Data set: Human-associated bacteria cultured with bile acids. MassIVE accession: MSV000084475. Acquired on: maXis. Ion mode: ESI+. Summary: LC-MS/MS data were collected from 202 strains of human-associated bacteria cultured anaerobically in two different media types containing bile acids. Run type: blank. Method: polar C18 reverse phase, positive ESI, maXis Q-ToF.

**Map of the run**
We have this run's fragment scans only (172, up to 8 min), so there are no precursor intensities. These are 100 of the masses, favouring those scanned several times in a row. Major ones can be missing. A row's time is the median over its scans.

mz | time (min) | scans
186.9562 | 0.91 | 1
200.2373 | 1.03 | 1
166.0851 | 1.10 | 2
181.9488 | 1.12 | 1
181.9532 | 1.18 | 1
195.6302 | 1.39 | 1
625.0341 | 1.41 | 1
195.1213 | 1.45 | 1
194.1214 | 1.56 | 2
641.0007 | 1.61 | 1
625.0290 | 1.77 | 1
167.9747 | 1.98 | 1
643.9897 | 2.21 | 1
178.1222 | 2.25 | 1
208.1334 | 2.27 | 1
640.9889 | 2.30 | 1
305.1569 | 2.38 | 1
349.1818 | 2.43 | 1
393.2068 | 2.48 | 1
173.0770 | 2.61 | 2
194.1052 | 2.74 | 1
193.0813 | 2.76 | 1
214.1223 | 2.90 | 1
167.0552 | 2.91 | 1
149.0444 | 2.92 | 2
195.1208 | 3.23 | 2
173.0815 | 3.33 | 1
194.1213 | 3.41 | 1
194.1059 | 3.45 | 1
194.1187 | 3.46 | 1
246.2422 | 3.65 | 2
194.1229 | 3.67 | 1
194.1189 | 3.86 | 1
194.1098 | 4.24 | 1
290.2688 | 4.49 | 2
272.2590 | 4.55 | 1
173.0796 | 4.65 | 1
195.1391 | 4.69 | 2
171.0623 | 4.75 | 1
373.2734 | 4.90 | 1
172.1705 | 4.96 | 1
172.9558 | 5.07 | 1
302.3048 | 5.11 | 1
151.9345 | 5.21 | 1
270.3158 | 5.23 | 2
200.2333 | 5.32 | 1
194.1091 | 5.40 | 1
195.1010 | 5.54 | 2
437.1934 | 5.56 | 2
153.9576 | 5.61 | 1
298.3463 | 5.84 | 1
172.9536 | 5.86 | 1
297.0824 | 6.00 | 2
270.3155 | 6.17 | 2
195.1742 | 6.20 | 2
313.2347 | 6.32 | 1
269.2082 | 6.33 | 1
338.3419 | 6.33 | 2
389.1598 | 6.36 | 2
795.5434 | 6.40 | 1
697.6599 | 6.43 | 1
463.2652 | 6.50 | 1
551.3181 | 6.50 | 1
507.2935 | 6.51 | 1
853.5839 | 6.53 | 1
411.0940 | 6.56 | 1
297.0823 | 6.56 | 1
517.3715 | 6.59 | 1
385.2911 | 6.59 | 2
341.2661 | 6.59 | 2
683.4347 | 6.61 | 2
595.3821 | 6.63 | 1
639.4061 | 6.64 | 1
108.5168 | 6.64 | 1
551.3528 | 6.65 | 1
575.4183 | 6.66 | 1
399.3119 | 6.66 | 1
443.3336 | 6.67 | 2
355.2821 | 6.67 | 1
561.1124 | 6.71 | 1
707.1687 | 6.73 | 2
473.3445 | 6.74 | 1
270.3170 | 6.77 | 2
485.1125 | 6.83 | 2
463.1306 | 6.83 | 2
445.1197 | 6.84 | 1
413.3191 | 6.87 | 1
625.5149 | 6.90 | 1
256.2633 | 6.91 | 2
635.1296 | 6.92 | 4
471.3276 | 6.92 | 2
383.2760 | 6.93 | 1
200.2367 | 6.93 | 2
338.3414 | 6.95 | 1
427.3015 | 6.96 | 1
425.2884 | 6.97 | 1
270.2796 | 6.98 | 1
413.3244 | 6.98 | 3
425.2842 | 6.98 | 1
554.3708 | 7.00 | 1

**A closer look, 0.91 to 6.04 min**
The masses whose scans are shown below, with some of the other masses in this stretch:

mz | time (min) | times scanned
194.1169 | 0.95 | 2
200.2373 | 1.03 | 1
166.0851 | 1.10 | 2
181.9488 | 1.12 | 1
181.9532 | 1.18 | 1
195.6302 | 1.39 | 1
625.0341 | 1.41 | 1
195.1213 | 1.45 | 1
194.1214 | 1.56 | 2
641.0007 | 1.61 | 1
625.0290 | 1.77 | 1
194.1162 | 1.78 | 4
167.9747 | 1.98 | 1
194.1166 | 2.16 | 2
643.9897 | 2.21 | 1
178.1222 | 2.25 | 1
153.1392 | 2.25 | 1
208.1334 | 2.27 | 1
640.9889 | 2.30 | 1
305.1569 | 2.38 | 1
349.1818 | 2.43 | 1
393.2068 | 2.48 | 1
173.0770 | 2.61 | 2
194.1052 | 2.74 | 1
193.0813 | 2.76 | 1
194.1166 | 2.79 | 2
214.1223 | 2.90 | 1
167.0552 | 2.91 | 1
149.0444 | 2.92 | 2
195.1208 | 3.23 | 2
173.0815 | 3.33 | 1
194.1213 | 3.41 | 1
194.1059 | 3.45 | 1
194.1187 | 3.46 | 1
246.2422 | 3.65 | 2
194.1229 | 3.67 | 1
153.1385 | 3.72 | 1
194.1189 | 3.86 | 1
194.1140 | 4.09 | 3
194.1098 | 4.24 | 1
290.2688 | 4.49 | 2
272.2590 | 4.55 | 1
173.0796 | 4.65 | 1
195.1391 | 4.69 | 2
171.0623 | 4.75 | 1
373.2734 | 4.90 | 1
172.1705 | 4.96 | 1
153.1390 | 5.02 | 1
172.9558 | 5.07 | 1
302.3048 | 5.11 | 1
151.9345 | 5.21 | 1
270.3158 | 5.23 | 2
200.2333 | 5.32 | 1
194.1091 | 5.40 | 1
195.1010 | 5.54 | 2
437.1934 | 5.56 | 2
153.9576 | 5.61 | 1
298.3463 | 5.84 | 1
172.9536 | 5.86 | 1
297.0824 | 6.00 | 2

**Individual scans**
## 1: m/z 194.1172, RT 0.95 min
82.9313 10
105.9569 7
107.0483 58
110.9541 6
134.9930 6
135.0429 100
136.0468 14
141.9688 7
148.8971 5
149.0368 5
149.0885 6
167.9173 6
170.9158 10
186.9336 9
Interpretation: Composition C11H16NO2+; not identified further. This scan alone may not settle the call.

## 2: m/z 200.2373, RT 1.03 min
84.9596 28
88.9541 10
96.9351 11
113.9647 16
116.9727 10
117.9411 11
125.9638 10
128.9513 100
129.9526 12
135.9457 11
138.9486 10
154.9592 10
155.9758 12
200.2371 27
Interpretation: Tentative composition C13H30N+. Much of the strong signal is not assigned to this ion.

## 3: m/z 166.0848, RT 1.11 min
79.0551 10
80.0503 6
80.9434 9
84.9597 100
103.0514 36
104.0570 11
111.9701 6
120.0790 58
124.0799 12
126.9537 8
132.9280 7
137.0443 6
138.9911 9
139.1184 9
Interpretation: Losses from the precursor: CH2O2 to 120.0790. No confident formula. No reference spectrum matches.

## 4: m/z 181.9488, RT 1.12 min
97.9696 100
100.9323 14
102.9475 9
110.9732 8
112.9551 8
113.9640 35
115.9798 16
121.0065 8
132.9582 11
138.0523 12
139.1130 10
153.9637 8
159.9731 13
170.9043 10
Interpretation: Reads as inorganic or metal-containing ion. Estimated probability 0.65.

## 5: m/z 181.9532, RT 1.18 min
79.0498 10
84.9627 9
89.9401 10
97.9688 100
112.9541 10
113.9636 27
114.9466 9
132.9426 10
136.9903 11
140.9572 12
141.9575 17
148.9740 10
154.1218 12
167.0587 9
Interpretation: Reads as inorganic or metal-containing ion. Estimated probability 0.65.

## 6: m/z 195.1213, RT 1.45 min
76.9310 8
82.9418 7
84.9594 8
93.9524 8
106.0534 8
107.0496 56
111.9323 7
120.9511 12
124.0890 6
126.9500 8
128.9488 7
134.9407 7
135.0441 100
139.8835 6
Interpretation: Tentative composition C11H16NO2+. The selected precursor is its M+1 isotope peak. Estimated probability 0.86.

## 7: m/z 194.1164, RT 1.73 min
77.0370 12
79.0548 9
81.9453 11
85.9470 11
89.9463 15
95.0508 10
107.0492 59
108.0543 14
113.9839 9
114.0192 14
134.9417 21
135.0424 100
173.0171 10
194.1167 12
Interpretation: Tentative composition C11H16NO2+. This scan alone may not settle the call. Much of the strong signal is not assigned to this ion.

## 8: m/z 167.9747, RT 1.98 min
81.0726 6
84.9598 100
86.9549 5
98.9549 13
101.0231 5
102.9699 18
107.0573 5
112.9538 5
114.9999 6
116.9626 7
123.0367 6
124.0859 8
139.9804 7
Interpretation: Reads as inorganic or metal-containing ion. Estimated probability 0.65.

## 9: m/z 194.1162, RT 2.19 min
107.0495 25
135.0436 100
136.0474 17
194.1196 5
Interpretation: Losses from the precursor: C3H9N to 135.0436. By mass alone: 107.0495 C7H7O+. No confident formula. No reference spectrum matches.

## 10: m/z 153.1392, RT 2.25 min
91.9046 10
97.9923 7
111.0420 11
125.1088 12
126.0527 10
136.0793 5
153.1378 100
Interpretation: Composition C9H17N2+; not identified further. This scan alone may not settle the call.

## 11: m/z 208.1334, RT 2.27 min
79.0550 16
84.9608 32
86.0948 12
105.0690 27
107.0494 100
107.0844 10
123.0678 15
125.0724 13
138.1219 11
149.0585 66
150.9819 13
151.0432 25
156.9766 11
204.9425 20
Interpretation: Composition C12H18NO2+; not identified further.

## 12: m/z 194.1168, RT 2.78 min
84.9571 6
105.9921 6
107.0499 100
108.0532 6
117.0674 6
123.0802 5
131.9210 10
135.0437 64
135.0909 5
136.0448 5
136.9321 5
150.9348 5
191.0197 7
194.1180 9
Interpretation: Composition C11H16NO2+; not identified further. This scan alone may not settle the call. Estimated probability 0.97.
Assigned peaks:
- 194.1180 C11H16NO2+ (precursor)
- 135.0437 C8H7O2+ (C3H9N lost)
- 123.0802 C8H11O+ (C3H5NO lost)
- 107.0499 C7H7O+ (C4H9NO lost)

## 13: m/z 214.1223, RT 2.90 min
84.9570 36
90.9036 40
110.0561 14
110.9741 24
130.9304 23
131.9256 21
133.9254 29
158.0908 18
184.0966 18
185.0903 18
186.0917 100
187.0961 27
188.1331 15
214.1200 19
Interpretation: C14H16NO+; most likely C14H15NO as [M+H]+. No structure assigned. Much of the strong signal is not assigned to this ion.

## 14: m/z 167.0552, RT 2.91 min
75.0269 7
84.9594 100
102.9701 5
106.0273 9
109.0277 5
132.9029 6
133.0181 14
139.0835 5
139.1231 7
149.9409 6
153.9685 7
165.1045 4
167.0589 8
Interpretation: Tentative composition C5H11O6+. This scan alone may not settle the call. Much of the strong signal is not assigned to this ion.

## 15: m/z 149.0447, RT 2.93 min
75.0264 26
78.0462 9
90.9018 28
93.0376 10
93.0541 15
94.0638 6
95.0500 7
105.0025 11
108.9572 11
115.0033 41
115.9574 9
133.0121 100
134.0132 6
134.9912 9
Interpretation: Likely aluminium adduct ion: AlC4H12NOS+. Estimated probability 0.57.

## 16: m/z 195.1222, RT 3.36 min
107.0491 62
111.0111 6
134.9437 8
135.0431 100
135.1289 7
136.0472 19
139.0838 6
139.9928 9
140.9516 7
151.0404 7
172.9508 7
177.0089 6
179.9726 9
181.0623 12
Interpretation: Tentative composition C11H16NO2+. The selected precursor is its M+1 isotope peak. Estimated probability 0.82.

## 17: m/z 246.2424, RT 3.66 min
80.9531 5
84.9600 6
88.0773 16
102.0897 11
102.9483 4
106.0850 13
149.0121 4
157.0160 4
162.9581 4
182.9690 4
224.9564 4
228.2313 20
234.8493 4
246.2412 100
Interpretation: Composition C14H32NO2+; not identified further.

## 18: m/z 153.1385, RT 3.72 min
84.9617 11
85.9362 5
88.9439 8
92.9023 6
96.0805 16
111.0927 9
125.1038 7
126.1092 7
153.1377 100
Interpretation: Composition C9H17N2+; not identified further.

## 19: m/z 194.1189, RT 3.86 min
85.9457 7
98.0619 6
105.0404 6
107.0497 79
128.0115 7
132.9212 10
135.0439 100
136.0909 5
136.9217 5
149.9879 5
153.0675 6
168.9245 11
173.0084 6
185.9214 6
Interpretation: Tentative composition C11H16NO2+. This scan alone may not settle the call. Estimated probability 0.83.
Assigned peaks:
- 135.0439 C8H7O2+ (C3H9N lost)
- 107.0497 C7H7O+ (C4H9NO lost)
Candidates for C11H16NO2 [M]+, with the chance of each:
- 0.10 (4-carboxyphenyl)methyl-trimethylazanium, C[N+](C)(C)Cc1ccc(C(=O)O)cc1
- 0.90 none of these

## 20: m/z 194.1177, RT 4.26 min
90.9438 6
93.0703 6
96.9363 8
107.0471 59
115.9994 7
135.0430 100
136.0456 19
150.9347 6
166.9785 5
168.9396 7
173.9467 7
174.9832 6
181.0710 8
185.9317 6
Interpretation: Composition C11H16NO2+; not identified further. This scan alone may not settle the call.

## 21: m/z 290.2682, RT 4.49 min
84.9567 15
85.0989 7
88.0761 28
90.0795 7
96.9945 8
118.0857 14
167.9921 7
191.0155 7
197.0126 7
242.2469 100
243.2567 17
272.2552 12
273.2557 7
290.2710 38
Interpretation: Tentative composition C16H36NO3+. Estimated probability 0.86.
Assigned peaks:
- 290.2710 C16H36NO3+ (precursor)
- 242.2469 C15H32NO+ (CH4O2 lost)
- 118.0857 C5H12NO2+ (C11H24O lost)
- 88.0761 C4H10NO+

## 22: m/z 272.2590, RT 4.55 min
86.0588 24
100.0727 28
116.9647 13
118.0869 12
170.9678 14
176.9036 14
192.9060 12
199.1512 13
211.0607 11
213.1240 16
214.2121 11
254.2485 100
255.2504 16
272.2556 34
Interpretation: Composition C16H34NO2+; not identified further.

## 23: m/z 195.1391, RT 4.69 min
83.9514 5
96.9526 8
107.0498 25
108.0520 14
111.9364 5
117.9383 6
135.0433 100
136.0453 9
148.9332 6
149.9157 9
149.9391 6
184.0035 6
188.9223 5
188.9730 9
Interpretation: Tentative composition C12H19O2+. This scan alone may not settle the call. Much of the strong signal is not assigned to this ion.

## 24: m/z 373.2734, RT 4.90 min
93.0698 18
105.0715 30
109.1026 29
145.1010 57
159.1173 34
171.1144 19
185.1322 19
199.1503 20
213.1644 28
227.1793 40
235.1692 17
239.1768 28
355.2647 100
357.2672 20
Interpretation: Composition C24H37O3+; not identified further.

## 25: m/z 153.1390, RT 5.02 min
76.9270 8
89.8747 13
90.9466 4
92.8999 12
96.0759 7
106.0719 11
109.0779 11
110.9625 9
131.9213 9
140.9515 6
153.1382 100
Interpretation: Tentative composition C9H17N2+.

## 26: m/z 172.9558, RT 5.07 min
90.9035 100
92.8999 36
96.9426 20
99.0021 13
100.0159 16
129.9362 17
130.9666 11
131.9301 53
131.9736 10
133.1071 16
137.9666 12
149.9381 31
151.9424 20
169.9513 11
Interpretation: Reads as inorganic or metal-containing ion. Estimated probability 0.65.

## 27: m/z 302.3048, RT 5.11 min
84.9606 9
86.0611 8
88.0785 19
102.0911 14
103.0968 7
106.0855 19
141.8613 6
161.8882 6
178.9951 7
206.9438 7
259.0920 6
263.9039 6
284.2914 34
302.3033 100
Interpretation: Tentative composition C18H40NO2+.

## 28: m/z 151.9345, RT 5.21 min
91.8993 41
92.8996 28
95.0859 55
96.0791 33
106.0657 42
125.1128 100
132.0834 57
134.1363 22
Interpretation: No confident formula. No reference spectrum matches.

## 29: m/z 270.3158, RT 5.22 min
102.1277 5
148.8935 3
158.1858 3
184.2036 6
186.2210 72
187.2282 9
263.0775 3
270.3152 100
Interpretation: Composition C18H40N+; not identified further. This scan alone may not settle the call. Estimated probability 0.98.
Assigned peaks:
- 270.3152 C18H40N+ (precursor)
- 186.2210 C12H28N+ (C6H12 lost)
- 102.1277 C6H16N+ (C12H24 lost)

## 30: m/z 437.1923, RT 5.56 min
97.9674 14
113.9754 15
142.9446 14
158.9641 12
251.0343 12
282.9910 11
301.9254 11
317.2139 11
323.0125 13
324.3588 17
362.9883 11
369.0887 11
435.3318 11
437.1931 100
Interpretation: Tentative composition C24H30NaO6+. This scan alone may not settle the call. Much of the strong signal is not assigned to this ion.

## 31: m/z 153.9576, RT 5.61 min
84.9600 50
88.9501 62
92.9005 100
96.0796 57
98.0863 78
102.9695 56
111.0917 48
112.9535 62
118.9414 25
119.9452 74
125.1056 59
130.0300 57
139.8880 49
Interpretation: Reads as inorganic or metal-containing ion. Estimated probability 0.65.

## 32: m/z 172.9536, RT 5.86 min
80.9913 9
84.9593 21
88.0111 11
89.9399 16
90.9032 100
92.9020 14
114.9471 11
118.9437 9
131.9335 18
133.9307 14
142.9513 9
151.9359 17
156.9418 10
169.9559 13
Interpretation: Reads as inorganic or metal-containing ion. Estimated probability 0.65.

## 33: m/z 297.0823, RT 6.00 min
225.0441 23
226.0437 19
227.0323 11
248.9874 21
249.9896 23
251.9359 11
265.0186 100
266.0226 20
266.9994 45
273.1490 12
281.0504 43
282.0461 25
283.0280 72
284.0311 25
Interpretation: Reads as siloxane background ion. This scan alone may not settle the call. Estimated probability 0.93.

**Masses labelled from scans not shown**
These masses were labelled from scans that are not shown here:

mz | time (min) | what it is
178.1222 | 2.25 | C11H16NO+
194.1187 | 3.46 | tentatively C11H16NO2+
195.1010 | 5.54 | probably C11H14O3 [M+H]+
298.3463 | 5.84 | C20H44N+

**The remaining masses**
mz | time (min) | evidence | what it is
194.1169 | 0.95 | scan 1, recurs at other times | probably C11H16NO2+ (perhaps background, or a peak's tail)
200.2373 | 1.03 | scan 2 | tentatively C13H30N+ (the spectrum may be mixed)
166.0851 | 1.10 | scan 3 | unlabelled
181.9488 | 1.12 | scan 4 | probably an inorganic or metal-containing ion
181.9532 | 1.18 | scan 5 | probably an inorganic or metal-containing ion
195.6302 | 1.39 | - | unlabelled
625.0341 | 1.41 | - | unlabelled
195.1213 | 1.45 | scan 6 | perhaps an isotope peak of C11H16NO2+
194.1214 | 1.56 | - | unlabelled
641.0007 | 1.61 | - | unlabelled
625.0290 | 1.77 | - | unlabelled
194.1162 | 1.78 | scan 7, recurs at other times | tentatively C11H16NO2+ (the spectrum may be mixed) (perhaps background, or a peak's tail)
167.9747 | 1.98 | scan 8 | probably an inorganic or metal-containing ion
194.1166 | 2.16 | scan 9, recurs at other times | unlabelled (perhaps background, or a peak's tail)
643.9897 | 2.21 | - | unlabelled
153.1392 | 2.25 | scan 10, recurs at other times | probably C9H17N2+ (perhaps background, or a peak's tail)
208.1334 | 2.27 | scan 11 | probably C12H18NO2+
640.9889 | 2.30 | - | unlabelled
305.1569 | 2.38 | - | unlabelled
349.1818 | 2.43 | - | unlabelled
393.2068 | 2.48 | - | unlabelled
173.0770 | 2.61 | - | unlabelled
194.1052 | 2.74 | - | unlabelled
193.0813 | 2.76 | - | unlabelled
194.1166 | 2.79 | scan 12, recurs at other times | probably C11H16NO2+ (perhaps background, or a peak's tail)
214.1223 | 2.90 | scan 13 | probably C14H15NO [M+H]+ (the spectrum may be mixed)
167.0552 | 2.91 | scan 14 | tentatively C5H11O6+ (the spectrum may be mixed)
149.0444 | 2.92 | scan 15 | probably an aluminium adduct ion
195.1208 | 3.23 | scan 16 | perhaps an isotope peak of C11H16NO2+
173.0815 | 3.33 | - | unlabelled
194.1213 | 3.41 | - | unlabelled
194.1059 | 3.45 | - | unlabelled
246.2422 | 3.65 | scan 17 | probably C14H32NO2+
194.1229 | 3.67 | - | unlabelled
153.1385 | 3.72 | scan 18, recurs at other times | probably C9H17N2+ (perhaps background, or a peak's tail)
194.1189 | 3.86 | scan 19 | tentatively C11H16NO2+
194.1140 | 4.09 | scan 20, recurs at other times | probably C11H16NO2+ (perhaps background, or a peak's tail)
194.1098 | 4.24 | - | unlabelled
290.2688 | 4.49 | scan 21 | tentatively C16H36NO3+
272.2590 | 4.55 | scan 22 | probably C16H34NO2+
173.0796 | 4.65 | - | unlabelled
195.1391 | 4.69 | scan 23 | tentatively C12H19O2+ (the spectrum may be mixed)
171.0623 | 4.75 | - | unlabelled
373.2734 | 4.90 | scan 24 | probably C24H37O3+
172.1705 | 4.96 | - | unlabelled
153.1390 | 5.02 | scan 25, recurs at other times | tentatively C9H17N2+ (perhaps background, or a peak's tail)
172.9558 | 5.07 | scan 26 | probably an inorganic or metal-containing ion
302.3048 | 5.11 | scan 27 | tentatively C18H40NO2+
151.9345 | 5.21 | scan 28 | unlabelled
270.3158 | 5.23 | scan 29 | probably C18H40N+
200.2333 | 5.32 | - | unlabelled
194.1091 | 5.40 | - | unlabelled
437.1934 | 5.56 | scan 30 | tentatively C24H30NaO6+ (the spectrum may be mixed)
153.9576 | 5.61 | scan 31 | probably an inorganic or metal-containing ion
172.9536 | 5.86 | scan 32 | probably an inorganic or metal-containing ion
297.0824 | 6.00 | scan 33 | probably a siloxane background ion